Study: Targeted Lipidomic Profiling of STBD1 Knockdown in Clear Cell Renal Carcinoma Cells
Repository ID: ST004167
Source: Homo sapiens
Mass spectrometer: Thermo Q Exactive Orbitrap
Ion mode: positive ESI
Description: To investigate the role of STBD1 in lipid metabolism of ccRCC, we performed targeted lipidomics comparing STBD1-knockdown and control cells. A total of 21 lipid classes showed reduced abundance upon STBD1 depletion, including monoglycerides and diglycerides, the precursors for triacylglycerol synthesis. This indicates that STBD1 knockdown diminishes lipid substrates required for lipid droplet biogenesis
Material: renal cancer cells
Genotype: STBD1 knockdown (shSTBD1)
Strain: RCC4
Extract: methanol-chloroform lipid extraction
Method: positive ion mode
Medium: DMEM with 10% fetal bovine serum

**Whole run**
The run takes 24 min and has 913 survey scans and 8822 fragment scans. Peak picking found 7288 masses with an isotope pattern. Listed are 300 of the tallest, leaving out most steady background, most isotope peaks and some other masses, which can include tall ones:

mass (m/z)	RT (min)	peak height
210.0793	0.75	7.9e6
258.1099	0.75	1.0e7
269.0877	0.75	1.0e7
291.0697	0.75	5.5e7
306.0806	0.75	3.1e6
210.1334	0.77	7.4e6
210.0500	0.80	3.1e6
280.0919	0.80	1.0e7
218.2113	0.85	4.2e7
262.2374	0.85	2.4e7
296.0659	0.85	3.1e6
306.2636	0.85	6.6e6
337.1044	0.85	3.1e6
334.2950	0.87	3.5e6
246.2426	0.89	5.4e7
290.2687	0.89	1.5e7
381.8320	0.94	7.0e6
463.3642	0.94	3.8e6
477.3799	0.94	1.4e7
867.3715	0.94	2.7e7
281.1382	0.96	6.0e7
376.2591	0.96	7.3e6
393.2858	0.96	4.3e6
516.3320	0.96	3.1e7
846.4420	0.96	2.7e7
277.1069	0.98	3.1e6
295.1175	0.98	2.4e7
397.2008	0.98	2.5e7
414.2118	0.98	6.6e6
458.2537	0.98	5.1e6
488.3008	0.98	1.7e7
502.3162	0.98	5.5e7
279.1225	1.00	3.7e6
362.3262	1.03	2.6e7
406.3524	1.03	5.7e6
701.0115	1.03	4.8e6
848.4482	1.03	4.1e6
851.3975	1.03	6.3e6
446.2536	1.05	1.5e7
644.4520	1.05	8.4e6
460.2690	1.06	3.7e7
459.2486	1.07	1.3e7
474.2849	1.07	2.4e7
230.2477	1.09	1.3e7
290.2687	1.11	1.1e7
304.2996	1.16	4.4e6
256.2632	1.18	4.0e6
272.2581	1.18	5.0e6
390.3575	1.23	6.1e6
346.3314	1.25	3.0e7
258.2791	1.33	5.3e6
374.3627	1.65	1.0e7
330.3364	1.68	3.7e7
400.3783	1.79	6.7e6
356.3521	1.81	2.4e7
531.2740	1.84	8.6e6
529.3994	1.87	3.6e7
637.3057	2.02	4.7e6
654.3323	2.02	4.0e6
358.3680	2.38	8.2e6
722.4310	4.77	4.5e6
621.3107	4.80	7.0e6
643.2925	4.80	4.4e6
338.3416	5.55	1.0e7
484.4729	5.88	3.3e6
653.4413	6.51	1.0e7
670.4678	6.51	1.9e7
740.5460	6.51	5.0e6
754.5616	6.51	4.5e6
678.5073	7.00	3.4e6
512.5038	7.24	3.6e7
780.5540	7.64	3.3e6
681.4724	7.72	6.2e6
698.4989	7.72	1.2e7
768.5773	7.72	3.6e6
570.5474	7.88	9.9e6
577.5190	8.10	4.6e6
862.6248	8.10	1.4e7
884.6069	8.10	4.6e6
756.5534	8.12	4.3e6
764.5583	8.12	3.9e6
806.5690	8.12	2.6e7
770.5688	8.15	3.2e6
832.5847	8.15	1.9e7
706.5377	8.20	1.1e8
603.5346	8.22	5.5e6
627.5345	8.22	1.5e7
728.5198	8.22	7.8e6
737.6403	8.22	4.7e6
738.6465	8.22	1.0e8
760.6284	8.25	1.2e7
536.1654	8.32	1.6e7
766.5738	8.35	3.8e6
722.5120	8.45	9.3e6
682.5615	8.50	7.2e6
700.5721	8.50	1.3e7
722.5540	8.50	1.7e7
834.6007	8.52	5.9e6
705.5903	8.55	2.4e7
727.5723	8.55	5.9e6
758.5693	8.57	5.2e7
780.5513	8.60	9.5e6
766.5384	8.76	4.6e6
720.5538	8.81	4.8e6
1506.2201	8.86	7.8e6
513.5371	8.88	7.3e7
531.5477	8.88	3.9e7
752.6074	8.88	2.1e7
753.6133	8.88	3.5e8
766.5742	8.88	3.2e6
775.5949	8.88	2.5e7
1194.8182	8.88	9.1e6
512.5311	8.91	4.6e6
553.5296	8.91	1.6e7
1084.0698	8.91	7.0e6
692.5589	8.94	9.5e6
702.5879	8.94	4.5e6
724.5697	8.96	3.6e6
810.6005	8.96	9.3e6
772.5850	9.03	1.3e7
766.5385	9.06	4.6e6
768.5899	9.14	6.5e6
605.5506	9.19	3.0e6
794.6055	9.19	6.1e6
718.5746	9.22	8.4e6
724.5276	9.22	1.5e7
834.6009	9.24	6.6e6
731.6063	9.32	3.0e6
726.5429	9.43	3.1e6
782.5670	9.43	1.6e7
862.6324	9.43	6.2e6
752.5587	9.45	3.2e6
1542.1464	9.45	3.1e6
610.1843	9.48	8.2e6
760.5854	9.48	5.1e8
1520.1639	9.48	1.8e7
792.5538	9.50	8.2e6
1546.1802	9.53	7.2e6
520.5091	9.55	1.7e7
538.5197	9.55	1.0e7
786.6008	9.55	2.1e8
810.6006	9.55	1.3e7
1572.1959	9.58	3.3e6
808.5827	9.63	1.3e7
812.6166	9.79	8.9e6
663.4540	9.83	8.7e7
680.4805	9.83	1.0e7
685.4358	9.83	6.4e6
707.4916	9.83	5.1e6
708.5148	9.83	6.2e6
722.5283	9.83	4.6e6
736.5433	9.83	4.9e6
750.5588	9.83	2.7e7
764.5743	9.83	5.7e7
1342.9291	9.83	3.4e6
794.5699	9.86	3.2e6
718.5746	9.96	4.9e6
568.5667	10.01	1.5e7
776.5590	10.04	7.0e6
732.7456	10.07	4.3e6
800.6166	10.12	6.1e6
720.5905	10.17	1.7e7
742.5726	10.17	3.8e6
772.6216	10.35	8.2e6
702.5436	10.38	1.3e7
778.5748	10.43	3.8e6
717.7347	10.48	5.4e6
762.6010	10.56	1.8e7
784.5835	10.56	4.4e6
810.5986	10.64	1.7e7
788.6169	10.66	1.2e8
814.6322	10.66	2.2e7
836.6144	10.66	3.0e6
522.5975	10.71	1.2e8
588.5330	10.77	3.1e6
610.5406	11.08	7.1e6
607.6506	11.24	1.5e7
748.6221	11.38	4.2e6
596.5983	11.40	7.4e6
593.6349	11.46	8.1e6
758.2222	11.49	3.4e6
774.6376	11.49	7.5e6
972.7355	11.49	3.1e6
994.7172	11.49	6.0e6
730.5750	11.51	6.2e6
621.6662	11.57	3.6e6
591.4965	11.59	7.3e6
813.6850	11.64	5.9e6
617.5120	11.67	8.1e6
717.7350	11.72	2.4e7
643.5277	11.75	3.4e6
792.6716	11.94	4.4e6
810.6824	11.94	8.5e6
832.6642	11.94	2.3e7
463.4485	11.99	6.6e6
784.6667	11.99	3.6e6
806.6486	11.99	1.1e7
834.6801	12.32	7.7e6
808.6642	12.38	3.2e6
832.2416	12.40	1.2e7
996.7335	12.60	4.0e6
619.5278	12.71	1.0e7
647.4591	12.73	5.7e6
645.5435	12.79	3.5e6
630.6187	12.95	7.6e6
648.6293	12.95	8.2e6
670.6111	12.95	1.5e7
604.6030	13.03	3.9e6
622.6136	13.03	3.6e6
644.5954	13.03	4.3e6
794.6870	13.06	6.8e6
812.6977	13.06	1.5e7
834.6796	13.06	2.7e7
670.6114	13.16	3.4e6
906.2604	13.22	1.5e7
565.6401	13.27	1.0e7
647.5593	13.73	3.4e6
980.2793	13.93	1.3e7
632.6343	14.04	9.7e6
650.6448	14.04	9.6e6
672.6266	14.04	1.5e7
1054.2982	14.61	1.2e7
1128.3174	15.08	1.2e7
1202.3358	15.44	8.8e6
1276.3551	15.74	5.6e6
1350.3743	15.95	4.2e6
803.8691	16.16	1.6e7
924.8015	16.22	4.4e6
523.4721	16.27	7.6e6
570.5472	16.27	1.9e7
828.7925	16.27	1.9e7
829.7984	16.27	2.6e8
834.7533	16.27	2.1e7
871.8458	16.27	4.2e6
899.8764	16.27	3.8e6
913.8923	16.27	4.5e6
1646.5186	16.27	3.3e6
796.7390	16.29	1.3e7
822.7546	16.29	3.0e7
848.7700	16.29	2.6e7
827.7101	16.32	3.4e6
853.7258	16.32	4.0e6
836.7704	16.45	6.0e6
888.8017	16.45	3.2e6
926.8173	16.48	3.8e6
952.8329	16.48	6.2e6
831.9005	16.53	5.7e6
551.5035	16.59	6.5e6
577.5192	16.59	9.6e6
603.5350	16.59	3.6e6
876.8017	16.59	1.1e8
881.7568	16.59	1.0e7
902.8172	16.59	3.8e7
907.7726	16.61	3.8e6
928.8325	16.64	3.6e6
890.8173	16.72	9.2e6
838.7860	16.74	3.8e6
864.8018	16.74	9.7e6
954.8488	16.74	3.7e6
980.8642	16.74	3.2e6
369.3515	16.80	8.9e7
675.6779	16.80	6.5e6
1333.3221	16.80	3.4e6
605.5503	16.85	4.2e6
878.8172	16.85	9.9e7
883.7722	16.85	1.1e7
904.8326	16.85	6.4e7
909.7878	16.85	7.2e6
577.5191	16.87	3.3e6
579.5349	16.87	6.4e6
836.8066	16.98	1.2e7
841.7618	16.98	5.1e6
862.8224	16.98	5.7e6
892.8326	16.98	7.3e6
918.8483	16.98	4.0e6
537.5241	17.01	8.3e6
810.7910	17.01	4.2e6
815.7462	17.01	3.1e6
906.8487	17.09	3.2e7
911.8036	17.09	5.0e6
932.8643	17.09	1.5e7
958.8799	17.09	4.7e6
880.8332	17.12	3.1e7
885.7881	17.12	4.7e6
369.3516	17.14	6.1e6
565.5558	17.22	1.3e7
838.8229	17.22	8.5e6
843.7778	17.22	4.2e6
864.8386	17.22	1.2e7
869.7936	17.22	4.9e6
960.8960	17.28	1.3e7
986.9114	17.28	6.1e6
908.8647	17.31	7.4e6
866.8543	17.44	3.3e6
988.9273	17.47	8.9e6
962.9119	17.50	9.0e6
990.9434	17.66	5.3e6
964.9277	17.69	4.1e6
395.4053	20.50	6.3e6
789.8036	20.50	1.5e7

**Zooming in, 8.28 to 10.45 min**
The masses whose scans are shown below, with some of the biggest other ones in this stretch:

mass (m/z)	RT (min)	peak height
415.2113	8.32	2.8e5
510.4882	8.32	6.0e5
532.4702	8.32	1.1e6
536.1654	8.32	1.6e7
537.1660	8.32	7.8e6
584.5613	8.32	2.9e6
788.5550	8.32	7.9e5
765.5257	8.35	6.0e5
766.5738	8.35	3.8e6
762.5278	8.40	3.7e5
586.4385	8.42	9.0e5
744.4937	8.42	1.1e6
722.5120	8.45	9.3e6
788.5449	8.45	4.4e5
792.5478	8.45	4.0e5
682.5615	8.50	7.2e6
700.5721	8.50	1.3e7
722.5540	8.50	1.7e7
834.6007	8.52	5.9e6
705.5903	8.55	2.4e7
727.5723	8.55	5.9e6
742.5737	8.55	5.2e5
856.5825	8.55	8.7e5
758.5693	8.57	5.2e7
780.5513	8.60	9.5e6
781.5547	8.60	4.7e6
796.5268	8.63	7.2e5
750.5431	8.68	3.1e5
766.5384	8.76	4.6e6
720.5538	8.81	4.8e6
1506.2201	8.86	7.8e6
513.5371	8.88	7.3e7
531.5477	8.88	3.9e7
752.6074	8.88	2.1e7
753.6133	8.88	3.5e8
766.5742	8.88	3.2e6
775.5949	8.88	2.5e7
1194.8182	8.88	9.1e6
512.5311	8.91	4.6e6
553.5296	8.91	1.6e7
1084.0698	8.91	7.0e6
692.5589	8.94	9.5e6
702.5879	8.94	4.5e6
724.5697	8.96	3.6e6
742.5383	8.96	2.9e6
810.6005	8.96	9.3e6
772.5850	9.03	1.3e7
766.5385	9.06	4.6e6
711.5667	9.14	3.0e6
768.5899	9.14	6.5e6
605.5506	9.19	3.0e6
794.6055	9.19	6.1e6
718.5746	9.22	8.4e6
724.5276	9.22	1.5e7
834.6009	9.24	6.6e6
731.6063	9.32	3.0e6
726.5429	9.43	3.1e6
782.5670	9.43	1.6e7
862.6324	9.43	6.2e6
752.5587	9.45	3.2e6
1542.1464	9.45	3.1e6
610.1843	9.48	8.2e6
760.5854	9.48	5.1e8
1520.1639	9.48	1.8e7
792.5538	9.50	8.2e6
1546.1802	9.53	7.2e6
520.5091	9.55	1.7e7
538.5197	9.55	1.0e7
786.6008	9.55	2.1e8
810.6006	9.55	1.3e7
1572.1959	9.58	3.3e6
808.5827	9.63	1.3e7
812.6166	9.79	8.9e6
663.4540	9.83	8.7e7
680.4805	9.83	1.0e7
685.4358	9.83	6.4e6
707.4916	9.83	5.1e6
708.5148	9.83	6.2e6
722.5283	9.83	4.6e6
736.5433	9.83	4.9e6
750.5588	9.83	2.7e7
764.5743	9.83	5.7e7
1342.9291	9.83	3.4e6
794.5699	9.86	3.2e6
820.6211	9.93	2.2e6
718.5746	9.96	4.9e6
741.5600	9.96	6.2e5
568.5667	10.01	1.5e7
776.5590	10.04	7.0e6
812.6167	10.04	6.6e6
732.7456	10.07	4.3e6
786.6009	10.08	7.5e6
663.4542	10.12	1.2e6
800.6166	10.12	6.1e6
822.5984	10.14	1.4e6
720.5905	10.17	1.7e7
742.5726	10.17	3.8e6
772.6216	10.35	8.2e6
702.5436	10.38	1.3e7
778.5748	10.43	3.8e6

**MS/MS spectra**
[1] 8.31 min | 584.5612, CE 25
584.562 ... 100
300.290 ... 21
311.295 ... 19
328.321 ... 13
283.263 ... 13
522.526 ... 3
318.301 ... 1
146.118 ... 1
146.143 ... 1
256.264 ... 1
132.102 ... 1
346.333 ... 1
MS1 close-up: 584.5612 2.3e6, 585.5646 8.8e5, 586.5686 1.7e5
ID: Tentative composition C36H74NO4+.

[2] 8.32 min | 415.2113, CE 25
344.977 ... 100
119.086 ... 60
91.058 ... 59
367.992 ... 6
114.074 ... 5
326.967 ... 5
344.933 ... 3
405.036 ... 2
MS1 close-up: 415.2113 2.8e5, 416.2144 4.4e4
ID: Tentative composition C24H31O6+. A better scan would help confirm this. Some main peaks are unassigned, so the spectrum may be mixed.

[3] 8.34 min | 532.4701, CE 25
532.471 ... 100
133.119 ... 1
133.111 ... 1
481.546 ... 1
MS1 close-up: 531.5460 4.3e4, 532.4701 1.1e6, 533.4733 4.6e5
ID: The ion is C32H63NNaO3+. This ion alone may not settle the call.

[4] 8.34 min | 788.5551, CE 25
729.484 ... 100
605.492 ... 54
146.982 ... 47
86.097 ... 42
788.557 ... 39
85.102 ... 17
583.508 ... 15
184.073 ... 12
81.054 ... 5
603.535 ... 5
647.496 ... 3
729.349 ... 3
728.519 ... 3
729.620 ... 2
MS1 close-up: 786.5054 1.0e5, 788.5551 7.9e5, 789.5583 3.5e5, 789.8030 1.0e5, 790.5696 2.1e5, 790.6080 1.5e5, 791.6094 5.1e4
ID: Tentative composition C44H80NNaO7P+. (p = 0.89). Likely class: Glycerophospholipids.
Assigned peaks: 85.102 C6H13+ | 86.097 C5H12N+ | 146.982 C2H5NaO4P+ | 583.508 C37H68NaO3+ | 603.535 C37H72NaO4+ | 788.557 precursor

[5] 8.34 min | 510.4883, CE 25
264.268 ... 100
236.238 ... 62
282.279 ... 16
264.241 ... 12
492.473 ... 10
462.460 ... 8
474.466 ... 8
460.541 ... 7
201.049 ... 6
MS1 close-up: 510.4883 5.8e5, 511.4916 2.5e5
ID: [M+H]+ of Cer 32:1;O2, C32H63NO3 (rule-based lipid annotation).
Assigned peaks: 236.238 C16H30N+

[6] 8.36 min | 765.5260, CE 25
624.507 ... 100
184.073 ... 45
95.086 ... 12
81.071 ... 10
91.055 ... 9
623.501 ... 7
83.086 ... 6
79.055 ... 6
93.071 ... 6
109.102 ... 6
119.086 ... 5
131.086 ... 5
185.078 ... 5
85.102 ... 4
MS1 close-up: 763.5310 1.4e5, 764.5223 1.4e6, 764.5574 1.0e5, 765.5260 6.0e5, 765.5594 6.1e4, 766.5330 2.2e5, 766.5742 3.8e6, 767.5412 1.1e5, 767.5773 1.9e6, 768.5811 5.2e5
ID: The ion is C43H75NO8P+. What was isolated is the M+1 isotope of that ion. (p = 0.94)

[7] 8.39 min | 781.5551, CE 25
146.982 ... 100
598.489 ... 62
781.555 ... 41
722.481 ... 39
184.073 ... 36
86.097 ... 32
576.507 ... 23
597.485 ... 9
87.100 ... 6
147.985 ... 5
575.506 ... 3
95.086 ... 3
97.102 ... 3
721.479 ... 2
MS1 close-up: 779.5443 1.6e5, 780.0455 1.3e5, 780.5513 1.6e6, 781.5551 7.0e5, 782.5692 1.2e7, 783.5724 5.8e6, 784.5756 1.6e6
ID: The ion is C44H79NO8P+. (p = 0.93) Likely class: Glycerophospholipids. What was isolated is the M+1 isotope of that ion.

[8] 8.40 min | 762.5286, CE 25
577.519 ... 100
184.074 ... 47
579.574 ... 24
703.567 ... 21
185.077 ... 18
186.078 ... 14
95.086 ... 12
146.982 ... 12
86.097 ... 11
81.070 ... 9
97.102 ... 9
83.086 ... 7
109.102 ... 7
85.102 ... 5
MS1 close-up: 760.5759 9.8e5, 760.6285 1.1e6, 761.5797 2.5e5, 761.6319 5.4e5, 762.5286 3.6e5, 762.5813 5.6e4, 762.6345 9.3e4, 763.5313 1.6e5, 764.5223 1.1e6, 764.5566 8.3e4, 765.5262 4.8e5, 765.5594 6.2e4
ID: The ion is C40H77NO10P+.

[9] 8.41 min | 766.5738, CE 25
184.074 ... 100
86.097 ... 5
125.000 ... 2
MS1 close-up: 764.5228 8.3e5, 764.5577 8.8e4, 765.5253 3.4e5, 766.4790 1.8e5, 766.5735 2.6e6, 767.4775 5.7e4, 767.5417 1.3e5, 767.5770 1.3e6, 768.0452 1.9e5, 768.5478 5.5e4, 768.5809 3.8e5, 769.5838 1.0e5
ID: ether phosphatidylcholine; PC O-36:5; C44H80NO7P; [M+H]+. Sum composition; the individual chains are not resolved.
Assigned peaks: 86.097 C5H12N+ | 184.074 C5H15NO4P+

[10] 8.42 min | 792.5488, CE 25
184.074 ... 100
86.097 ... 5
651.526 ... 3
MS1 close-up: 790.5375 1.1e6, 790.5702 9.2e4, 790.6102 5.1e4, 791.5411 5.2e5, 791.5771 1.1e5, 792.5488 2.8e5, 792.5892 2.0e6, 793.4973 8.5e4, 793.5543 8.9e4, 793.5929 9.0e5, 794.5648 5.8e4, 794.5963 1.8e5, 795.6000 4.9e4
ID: Tentative composition C43H80NNaO8P+. This ion alone may not settle the call. (p = 0.71) The spectrum may be mixed.
Assigned peaks: 86.097 C5H12N+

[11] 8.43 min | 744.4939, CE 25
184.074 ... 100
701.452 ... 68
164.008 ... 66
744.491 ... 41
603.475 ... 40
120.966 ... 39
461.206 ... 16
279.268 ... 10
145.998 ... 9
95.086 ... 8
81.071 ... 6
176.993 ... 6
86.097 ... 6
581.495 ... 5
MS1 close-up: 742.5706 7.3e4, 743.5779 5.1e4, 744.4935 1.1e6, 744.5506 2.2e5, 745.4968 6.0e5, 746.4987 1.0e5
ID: The ion is C41H72NNaO7P+.

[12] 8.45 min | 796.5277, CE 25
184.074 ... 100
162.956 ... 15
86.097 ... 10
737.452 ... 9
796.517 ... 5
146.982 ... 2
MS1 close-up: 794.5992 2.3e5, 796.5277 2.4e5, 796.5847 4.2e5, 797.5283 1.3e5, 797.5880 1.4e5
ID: Probably PC 34:2, C42H80NO8P, as [M+K]+. This ion alone may not settle the call. (p = 0.80) The spectrum may be mixed.
Assigned peaks: 86.097 C5H12N+ | 162.956 C2H5KO4P+

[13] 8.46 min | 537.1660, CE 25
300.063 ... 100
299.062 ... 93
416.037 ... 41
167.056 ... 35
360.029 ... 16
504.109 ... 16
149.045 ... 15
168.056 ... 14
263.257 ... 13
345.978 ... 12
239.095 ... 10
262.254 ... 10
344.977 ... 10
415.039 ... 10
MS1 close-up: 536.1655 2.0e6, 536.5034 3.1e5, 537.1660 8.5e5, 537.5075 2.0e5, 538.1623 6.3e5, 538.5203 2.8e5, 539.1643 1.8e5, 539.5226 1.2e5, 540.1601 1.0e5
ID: Likely siloxane background ion. (p = 0.95)

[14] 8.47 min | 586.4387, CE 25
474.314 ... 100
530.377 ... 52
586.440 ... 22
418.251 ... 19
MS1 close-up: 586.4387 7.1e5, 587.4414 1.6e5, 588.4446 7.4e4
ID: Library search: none. Tentative formulas, best first: C36H61NO3P+ 0.16.

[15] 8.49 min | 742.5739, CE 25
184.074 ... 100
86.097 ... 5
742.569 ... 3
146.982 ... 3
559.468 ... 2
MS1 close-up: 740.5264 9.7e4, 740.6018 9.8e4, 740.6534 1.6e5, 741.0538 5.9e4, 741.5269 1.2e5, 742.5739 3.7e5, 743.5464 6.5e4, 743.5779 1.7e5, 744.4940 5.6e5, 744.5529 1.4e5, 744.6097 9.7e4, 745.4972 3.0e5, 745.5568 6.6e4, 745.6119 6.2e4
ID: Probably PC O-34:3, C42H80NO7P, as [M+H]+. (p = 0.85).
Assigned peaks: 86.097 C5H12N+ | 184.074 C5H15NO4P+

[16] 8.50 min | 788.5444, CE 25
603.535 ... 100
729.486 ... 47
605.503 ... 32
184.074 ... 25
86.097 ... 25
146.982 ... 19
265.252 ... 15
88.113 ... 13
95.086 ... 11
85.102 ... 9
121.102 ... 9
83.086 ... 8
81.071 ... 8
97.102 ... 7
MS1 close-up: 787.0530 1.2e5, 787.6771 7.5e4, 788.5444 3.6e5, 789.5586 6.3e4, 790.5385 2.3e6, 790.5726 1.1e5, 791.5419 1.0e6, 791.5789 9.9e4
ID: The ion is C42H79NO10P+.

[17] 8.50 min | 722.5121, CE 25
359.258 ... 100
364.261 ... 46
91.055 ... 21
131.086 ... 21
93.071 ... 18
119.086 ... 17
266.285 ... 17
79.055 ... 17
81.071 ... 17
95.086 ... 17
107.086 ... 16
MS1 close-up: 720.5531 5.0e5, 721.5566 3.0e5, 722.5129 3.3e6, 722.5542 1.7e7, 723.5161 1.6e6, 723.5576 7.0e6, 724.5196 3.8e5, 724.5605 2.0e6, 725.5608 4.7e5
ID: The ion is C41H73NO7P+. (p = 1.00) Likely class: Glycerophospholipids. The spectrum may be mixed.
Assigned peaks: 79.055 C6H7+ | 81.071 C6H9+ | 91.055 C7H7+ | 93.071 C7H9+ | 95.086 C7H11+ | 107.086 C8H11+ | 119.086 C9H11+ | 131.086 C10H11+ | 266.285 C18H36N+

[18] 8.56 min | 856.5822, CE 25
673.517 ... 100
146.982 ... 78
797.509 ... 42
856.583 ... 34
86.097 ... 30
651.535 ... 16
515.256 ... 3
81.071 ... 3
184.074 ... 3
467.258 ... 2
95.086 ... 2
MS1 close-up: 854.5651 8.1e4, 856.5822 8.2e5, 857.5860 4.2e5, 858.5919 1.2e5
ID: Tentatively the lipid PC 40:6 (C48H84NO8P, [M+Na]+). (p = 0.60).
Assigned peaks: 86.097 C5H12N+ | 146.982 C2H5NaO4P+ | 673.517 C36H75NaO7P+ | 856.583 precursor

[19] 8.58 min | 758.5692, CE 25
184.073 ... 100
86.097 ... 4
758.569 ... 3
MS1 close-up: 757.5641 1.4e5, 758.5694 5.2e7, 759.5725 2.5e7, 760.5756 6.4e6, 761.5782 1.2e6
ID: Appears at about the same time as scan 12, and the two masses fit one molecule, C42H80NO8P, as [M+K]+ there and [M+H]+ here. Lipid PC 34:2 (C42H80NO8P, [M+H]+); chains and positions are not fixed. (p = 0.99).
Assigned peaks: 86.097 C5H12N+ | 184.073 C5H15NO4P+ | 758.569 precursor

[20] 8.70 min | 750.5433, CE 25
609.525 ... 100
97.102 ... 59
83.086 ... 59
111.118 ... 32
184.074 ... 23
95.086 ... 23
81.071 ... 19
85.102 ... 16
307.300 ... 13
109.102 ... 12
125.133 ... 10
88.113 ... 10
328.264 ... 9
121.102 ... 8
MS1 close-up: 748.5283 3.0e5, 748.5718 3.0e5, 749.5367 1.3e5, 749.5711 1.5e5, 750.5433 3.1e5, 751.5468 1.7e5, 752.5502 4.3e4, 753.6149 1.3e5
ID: The ion is C43H77NO7P+. (p = 0.93). Likely class: Glycerophospholipids.
Assigned peaks: 81.071 C6H9+ | 83.086 C6H11+ | 85.102 C6H13+ | 88.113 C5H14N+ | 95.086 C7H11+ | 97.102 C7H13+ | 109.102 C8H13+ | 111.118 C8H15+ | 121.102 C9H13+ | 125.133 C9H17+ | 184.074 C5H15NO4P+ | 307.300 C21H39O+ | 328.264 C22H34NO+

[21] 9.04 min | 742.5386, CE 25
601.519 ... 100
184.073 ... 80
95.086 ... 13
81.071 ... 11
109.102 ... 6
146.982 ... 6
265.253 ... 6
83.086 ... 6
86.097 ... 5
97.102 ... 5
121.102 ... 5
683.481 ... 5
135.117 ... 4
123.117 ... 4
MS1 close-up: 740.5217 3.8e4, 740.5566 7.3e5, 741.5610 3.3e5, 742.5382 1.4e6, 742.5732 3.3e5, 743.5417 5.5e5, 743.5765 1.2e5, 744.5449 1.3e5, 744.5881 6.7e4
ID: The ion is C41H77NO8P+. (p = 1.00). Likely class: Glycerophospholipids.
Assigned peaks: 81.071 C6H9+ | 83.086 C6H11+ | 86.097 C5H12N+ | 95.086 C7H11+ | 97.102 C7H13+ | 109.102 C8H13+ | 121.102 C9H13+ | 123.117 C9H15+ | 135.117 C10H15+ | 184.073 C5H15NO4P+ | 265.253 C18H33O+

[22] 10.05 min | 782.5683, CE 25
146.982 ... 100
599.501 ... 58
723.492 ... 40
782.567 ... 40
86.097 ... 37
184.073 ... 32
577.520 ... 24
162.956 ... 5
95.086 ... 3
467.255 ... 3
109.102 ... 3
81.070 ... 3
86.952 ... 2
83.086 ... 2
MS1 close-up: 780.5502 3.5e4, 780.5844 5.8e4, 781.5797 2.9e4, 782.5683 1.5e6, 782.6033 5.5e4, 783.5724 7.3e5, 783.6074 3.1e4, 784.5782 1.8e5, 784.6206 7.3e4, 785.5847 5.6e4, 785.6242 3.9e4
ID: Lipid PC 34:1 (C42H82NO8P, [M+Na]+); chains and positions are not fixed. (p = 0.95).
Assigned peaks: 86.097 C5H12N+ | 146.982 C2H5NaO4P+ | 577.520 C35H70NaO4+ | 782.567 precursor

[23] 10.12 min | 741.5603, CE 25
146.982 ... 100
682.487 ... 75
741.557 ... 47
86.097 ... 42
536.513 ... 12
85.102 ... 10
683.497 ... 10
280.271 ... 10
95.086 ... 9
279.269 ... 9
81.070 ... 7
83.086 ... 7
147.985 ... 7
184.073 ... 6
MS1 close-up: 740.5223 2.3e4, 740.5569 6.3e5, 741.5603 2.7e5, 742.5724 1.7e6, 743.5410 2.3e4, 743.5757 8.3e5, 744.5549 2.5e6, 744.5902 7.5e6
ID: Probably PC O-32:1, C40H80NO7P, as [M+Na]+. What was isolated is the M+1 isotope of that ion. (p = 0.76)

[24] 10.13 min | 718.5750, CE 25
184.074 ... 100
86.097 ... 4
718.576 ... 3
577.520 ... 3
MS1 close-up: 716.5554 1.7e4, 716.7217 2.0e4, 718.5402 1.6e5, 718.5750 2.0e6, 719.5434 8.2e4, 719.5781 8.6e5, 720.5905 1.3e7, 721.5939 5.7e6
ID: C40H81NO7P+; most likely C40H80NO7P as [M+H]+. No structure assigned. (p = 0.96). Likely class: Glycerophospholipids.
Assigned peaks: 86.097 C5H12N+ | 184.074 C5H15NO4P+ | 718.576 precursor

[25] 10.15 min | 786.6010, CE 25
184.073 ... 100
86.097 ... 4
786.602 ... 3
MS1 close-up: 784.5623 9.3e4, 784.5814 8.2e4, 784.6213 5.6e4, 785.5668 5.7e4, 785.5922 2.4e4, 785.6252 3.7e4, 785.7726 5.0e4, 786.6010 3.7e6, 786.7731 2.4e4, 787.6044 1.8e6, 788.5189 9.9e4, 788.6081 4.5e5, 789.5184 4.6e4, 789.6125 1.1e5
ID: The ion is C44H85NO8P+. (p = 1.00). Likely class: Glycerophospholipids.
Assigned peaks: 86.097 C5H12N+ | 184.073 C5H15NO4P+ | 786.602 precursor

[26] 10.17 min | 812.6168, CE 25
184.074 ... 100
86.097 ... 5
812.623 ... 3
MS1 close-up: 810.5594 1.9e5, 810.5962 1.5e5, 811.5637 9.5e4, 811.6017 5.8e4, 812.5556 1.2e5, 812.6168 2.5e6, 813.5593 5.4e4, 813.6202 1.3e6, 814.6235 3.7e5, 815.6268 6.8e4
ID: Lipid PC 38:3 (C46H86NO8P, [M+H]+); chains and positions are not fixed. (p = 0.97).
Assigned peaks: 86.097 C5H12N+ | 184.074 C5H15NO4P+ | 812.623 precursor

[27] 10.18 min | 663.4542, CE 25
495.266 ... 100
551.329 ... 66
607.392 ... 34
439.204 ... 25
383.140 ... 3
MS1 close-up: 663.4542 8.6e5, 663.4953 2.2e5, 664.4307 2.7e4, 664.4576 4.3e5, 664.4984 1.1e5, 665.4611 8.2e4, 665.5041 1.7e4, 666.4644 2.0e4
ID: Putatively Tris(2,4-di-tert-butylphenyl)phosphate (C42H63O4P, [M+H]+): CC(C)(C)c1ccc(OP(=O)(Oc2ccc(C(C)(C)C)cc2C(C)(C)C)Oc2ccc(C(C)(C)C)cc2C(C)(C)C)c(C(C)(C)C)c1. Belongs to Organic acids and derivatives / Organic phosphoric acids and derivatives.
Assigned peaks: 551.329 C34H48O4P+ | 607.392 C38H56O4P+

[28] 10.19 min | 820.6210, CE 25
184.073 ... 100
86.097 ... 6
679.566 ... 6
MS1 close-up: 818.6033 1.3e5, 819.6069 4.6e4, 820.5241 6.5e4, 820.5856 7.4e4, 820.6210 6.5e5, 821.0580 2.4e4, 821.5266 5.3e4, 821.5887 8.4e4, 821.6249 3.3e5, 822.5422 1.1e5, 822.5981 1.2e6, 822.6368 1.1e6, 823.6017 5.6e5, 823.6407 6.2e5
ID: Level 3: PC O-40:6 | C48H86NO7P | [M+H]+.
Assigned peaks: 86.097 C5H12N+ | 184.073 C5H15NO4P+ | 679.566 C38H80O7P+

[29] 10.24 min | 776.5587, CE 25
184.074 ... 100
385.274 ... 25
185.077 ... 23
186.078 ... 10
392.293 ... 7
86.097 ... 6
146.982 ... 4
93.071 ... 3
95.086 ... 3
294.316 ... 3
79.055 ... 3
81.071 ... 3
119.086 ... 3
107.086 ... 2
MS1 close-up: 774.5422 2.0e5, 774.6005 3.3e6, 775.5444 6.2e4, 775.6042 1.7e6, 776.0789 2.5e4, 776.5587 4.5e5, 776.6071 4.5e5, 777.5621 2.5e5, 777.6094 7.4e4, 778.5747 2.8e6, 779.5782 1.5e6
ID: The ion is C45H79NO7P+. (p = 0.99). Likely class: Glycerophospholipids.
Assigned peaks: 86.097 C5H12N+ | 184.074 C5H15NO4P+ | 385.274 C18H42O6P+

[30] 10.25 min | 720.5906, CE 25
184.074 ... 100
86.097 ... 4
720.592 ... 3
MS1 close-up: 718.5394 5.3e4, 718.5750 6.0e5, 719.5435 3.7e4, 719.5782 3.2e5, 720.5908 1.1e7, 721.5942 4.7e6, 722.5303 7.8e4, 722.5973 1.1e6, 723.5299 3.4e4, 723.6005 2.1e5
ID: The ion is C40H83NO7P+. (p = 1.00).
Assigned peaks: 184.074 C5H15NO4P+ | 720.592 precursor

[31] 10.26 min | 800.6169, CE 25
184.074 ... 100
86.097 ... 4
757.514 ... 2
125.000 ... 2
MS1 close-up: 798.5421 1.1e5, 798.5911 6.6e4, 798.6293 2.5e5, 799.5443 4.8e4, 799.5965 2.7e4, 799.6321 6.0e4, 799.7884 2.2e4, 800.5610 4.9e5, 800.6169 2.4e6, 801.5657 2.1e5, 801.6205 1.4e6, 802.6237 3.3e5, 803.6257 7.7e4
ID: The ion is C45H87NO8P+. (p = 1.00). Likely class: Glycerophospholipids.
Assigned peaks: 86.097 C5H12N+ | 184.074 C5H15NO4P+

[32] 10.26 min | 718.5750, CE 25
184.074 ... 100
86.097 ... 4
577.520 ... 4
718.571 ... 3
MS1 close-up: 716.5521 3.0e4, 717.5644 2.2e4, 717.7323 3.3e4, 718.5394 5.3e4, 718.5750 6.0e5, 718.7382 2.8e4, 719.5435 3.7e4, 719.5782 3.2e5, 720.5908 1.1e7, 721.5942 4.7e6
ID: C40H81NO7P+; most likely C40H80NO7P as [M+H]+. No structure assigned. (p = 0.96).
Assigned peaks: 184.074 C5H15NO4P+ | 718.571 precursor

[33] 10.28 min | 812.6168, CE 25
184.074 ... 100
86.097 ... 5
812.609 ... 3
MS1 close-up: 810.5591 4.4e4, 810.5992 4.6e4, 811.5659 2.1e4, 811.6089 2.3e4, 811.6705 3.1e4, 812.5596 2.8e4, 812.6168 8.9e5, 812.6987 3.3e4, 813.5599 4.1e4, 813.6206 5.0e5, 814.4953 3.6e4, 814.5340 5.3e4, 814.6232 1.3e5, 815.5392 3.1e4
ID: Lipid PC 38:3 (C46H86NO8P, [M+H]+); chains and positions are not fixed. (p = 0.97).
Assigned peaks: 86.097 C5H12N+ | 184.074 C5H15NO4P+

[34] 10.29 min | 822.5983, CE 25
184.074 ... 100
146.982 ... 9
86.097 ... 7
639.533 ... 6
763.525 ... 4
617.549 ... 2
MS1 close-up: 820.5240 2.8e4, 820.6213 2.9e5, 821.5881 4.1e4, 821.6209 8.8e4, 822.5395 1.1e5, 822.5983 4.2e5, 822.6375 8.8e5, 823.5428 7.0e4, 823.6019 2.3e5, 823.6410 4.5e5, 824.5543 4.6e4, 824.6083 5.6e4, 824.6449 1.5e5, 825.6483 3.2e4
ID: The ion is C45H86NNaO8P+. (p = 0.98). Likely class: Glycerophospholipids. This ion alone may not settle the call.
Assigned peaks: 86.097 C5H12N+ | 146.982 C2H5NaO4P+

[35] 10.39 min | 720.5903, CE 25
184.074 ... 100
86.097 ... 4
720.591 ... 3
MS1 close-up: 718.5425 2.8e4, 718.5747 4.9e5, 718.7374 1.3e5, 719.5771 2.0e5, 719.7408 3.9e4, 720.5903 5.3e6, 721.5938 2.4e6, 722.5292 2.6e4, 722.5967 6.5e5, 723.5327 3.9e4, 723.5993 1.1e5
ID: The ion is C40H83NO7P+. (p = 1.00). Likely class: Glycerophospholipids.
Assigned peaks: 184.074 C5H15NO4P+ | 720.591 precursor

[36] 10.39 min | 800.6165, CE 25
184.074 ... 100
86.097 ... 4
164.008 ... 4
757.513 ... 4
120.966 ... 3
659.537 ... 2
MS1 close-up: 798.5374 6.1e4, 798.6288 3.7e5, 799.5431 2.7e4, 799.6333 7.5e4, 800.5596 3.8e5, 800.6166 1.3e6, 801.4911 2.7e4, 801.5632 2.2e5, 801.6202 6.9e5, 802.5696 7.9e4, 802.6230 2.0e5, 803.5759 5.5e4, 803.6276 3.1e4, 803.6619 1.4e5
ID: The ion is C45H87NO8P+. (p = 1.00).
Assigned peaks: 86.097 C5H12N+ | 184.074 C5H15NO4P+

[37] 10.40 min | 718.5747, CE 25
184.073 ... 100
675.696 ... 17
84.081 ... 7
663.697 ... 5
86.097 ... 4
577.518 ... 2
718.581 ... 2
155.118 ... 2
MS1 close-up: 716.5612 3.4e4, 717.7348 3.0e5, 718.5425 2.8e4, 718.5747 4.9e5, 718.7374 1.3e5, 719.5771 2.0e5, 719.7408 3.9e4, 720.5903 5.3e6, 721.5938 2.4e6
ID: [M+H]+ of PC O-32:1, C40H80NO7P (rule-based lipid annotation).
Assigned peaks: 84.081 C5H10N+ | 184.073 C5H15NO4P+ | 718.581 precursor

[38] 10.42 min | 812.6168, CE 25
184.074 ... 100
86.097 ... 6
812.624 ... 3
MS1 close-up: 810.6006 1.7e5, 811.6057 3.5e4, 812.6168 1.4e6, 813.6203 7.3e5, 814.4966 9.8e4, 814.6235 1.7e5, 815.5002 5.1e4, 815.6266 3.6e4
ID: Lipid PC 38:3 (C46H86NO8P, [M+H]+); chains and positions are not fixed. (p = 0.97).
Assigned peaks: 86.097 C5H12N+ | 184.074 C5H15NO4P+ | 812.624 precursor

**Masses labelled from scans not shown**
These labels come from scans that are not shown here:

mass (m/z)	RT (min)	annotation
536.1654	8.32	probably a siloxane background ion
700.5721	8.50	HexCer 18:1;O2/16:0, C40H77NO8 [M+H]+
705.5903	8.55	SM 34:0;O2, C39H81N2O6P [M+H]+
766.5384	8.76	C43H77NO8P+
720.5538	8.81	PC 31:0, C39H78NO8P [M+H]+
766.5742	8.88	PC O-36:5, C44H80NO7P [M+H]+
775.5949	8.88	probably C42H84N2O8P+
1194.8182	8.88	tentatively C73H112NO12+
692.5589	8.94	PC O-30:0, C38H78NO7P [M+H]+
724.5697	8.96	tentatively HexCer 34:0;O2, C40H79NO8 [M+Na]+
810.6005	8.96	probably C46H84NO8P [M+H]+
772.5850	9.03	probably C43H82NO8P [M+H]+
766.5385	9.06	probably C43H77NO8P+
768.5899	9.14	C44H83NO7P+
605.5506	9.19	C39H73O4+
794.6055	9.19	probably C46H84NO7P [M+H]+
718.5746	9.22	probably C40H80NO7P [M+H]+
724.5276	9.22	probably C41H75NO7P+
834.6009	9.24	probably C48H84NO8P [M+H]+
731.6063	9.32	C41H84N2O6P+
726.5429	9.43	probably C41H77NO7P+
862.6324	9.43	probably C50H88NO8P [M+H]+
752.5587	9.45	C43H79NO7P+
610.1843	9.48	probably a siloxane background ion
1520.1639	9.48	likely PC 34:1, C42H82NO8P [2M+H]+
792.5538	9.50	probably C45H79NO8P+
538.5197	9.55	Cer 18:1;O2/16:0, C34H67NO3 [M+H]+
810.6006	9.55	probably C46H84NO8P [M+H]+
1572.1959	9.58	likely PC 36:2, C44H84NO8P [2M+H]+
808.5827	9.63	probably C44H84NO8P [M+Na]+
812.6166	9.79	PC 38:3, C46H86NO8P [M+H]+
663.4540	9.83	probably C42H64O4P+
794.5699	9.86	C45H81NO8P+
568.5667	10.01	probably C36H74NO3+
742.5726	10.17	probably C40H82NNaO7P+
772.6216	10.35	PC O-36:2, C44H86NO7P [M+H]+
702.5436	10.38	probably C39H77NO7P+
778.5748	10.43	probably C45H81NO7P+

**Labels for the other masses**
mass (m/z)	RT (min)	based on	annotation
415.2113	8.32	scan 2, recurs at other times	tentatively C24H31O6+ (the spectrum may be mixed) (perhaps background, or a peak's tail)
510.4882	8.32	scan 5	Cer 32:1;O2, C32H63NO3 [M+H]+
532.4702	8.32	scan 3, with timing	probably [M+Na]+ of the molecule that gives 510.4882 (Cer 32:1;O2)
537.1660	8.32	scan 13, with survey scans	probably an isotope peak of 536.1654
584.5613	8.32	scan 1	tentatively C36H74NO4+
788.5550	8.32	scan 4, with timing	probably [M+Na]+ of the molecule that gives 766.5738 (PC O-36:5)
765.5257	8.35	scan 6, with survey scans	probably an isotope peak of 764.5224
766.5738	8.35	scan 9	PC O-36:5, C44H80NO7P [M+H]+
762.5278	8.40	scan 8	probably C40H77NO10P+
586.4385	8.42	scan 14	no label
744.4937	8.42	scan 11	probably C41H72NNaO7P+
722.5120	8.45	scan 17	C41H73NO7P+ (the spectrum may be mixed)
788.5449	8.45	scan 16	probably C42H79NO10P+
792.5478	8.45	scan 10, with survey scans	probably an isotope peak of 790.5381, and not the ion that its scan alone suggests
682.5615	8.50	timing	probably [M+H-H2O]+ of the molecule that gives 700.5721 (HexCer 18:1;O2/16:0)
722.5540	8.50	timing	probably [M+Na]+ of the molecule that gives 700.5721 (HexCer 18:1;O2/16:0)
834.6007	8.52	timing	probably [M+H]+ of the molecule that gives 856.5825 (tentatively PC 40:6)
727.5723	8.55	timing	probably [M+Na]+ of the molecule that gives 705.5903 (SM 34:0;O2)
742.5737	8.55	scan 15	likely PC O-34:3, C42H80NO7P [M+H]+
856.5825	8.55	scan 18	tentatively PC 40:6, C48H84NO8P [M+Na]+
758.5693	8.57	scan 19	PC 34:2, C42H80NO8P [M+H]+
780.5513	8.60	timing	probably [M+Na]+ of the molecule that gives 758.5693 (PC 34:2)
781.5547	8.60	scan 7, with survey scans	probably an isotope peak of 780.5513
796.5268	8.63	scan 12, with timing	probably [M+K]+ of the molecule that gives 758.5693 (PC 34:2)
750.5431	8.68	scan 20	C43H77NO7P+
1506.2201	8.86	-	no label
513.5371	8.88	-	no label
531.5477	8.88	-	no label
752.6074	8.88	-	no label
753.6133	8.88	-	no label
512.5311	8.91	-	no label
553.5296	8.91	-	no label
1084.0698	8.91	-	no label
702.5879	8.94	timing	probably [M+H]+ of the molecule that gives 724.5697 (tentatively HexCer 34:0;O2)
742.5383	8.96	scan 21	C41H77NO8P+
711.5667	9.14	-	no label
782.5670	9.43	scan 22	PC 34:1, C42H82NO8P [M+Na]+
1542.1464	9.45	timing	probably [2M+Na]+ of the molecule that gives 782.5670 (PC 34:1)
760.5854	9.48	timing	probably [M+H]+ of the molecule that gives 782.5670 (PC 34:1)
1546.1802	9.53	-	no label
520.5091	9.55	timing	probably [M+H-H2O]+ of the molecule that gives 538.5197 (Cer 18:1;O2/16:0)
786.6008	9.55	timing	probably [M+H]+ of the molecule that gives 1572.1959 (likely PC 36:2)
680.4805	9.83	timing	probably [M+NH4]+ of the molecule that gives 663.4540 (C42H63O4P)
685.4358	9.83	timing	probably [M+Na]+ of the molecule that gives 663.4540 (C42H63O4P)
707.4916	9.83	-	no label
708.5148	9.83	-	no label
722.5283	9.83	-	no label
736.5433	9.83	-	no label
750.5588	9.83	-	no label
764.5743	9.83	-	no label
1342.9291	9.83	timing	probably [2M+NH4]+ of the molecule that gives 663.4540 (C42H63O4P)
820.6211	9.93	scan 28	PC O-40:6, C48H86NO7P [M+H]+
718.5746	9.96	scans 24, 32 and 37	PC O-32:1, C40H80NO7P [M+H]+
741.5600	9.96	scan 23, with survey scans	probably an isotope peak of 740.5567
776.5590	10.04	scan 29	C45H79NO7P+
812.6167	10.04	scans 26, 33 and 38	PC 38:3, C46H86NO8P [M+H]+
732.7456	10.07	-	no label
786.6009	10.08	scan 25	C44H85NO8P+
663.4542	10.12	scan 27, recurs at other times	putatively Tris(2,4-di-tert-butylphenyl)phosphate, C42H63O4P [M+H]+, usually a lab contaminant (perhaps background, or a peak's tail)
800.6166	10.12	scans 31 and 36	C45H87NO8P+
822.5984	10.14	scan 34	probably C45H86NNaO8P+
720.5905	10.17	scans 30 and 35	C40H83NO7P+

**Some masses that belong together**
- At 8.32 min, 2 masses probably come from one molecule, Cer 32:1;O2 (C32H63NO3): 510.4882 [M+H]+ and 532.4702 [M+Na]+.
- At 8.35 min, 2 masses probably come from one molecule, PC O-36:5 (C44H80NO7P): 766.5738 [M+H]+ and 788.5550 [M+Na]+.
- At 8.50 min, 3 masses probably come from one molecule, HexCer 18:1;O2/16:0 (C40H77NO8): 700.5721 [M+H]+, 722.5540 [M+Na]+ and 682.5615 [M+H-H2O]+.
- At 8.55 min, 2 masses probably come from one molecule, SM 34:0;O2 (C39H81N2O6P): 705.5903 [M+H]+ and 727.5723 [M+Na]+.
- At 8.55 min, 2 masses probably come from one molecule, tentatively PC 40:6 (C48H84NO8P): 856.5825 [M+Na]+ and 834.6007 [M+H]+.
- At 8.57 min, 3 masses probably come from one molecule, PC 34:2 (C42H80NO8P): 758.5693 [M+H]+, 780.5513 [M+Na]+ and 796.5268 [M+K]+.
- At 8.96 min, 2 masses probably come from one molecule, tentatively HexCer 34:0;O2 (C40H79NO8): 724.5697 [M+Na]+ and 702.5879 [M+H]+.
- At 9.43 min, 3 masses probably come from one molecule, PC 34:1 (C42H82NO8P): 782.5670 [M+Na]+, 760.5854 [M+H]+ and 1542.1464 [2M+Na]+.
- At 9.55 min, 2 masses probably come from one molecule, Cer 18:1;O2/16:0 (C34H67NO3): 538.5197 [M+H]+ and 520.5091 [M+H-H2O]+.
- At 9.58 min, 2 masses probably come from one molecule, likely PC 36:2 (C44H84NO8P): 1572.1959 [2M+H]+ and 786.6008 [M+H]+.
- At 9.83 min, 4 masses probably come from one molecule, C42H63O4P: 663.4540 [M+H]+, 685.4358 [M+Na]+, 680.4805 [M+NH4]+ and 1342.9291 [2M+NH4]+.